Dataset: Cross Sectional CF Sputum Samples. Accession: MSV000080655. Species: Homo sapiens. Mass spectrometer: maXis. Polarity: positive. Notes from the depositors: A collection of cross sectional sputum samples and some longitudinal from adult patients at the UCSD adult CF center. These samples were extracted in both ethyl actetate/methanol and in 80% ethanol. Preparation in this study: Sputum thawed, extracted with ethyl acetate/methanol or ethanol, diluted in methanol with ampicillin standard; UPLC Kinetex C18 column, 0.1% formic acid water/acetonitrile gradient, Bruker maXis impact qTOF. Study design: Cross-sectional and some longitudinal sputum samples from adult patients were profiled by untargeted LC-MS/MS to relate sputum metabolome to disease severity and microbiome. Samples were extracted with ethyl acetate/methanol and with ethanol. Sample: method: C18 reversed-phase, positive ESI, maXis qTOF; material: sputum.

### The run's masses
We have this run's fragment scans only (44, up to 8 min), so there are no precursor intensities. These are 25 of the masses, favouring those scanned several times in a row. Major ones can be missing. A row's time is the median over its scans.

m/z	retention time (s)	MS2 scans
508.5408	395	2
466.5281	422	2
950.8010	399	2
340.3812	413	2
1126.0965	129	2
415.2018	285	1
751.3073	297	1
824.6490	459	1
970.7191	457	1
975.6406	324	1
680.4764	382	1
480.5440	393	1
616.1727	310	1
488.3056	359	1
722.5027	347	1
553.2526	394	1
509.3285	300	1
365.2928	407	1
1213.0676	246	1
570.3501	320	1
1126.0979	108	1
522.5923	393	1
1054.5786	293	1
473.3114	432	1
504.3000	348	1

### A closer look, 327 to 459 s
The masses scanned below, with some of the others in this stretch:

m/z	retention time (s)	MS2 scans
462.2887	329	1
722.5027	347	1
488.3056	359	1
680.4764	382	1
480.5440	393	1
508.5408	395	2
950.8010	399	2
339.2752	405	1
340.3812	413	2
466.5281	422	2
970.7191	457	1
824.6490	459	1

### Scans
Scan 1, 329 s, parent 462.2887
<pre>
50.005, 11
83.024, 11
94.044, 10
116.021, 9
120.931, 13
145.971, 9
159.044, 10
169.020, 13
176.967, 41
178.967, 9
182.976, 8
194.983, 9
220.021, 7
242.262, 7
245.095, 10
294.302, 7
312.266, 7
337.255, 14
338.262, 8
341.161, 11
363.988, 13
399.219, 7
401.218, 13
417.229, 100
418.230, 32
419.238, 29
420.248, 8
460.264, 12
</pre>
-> Precursor loses C2H7N to 417.229. Small ions: 83.024 C3H3N2O+.

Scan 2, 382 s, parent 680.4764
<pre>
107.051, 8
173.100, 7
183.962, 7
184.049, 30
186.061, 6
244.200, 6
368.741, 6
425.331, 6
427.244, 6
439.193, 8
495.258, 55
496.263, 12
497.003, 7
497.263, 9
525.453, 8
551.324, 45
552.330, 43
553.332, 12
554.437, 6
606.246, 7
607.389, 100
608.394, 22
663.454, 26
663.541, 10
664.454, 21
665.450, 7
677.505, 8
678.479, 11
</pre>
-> [M+NH4]+ of C42H63O4P, probably Tris(2,4-di-tert-butylphenyl)phosphate, CC(C)(C)c1ccc(OP(=O)(Oc2ccc(C(C)(C)C)cc2C(C)(C)C)Oc2ccc(C(C)(C)C)cc2C(C)(C)C)c(C(C)(C)C)c1.

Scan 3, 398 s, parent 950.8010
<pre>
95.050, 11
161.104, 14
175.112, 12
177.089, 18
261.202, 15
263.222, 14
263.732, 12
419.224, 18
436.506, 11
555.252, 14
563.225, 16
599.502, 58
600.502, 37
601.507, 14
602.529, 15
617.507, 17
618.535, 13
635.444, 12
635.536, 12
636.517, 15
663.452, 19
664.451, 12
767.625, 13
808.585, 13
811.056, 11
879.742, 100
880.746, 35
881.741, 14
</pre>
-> Tentative composition C57H108NO9+. This scan alone may not settle the call.

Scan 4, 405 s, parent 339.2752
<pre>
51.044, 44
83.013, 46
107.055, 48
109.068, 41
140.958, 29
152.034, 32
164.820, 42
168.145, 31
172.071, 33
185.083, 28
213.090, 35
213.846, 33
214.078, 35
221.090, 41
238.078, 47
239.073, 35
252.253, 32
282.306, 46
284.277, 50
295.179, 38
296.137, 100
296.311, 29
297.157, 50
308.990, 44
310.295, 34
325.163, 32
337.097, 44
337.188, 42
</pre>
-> Small ions: 83.013 C4H3O2+.

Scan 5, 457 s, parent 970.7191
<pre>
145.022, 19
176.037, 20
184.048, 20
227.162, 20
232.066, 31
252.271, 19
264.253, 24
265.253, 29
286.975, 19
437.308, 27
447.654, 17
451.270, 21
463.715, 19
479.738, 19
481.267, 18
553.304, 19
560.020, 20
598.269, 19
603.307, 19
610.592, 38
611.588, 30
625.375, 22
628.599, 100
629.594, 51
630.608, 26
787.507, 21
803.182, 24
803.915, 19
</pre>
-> Probably Hex2Cer 42:3;O2, C54H99NO13, as [M+H]+.
Fragment ions:
- 232.066 = C5H14NO9+
- 265.253 = C18H33O+
- 451.270 = C25H39O7+
- 610.592 = C42H76NO+
- 625.375 = C30H57O13+
- 787.507 = C41H73NO13+•

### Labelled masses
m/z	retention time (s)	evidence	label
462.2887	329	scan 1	unknown
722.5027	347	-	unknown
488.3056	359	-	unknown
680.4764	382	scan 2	likely Tris(2,4-di-tert-butylphenyl)phosphate, C42H63O4P [M+NH4]+, usually a lab contaminant
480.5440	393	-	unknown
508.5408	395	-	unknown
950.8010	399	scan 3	tentatively C57H108NO9+
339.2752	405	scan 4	unknown
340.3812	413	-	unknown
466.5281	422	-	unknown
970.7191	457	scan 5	likely Hex2Cer 42:3;O2, C54H99NO13 [M+H]+
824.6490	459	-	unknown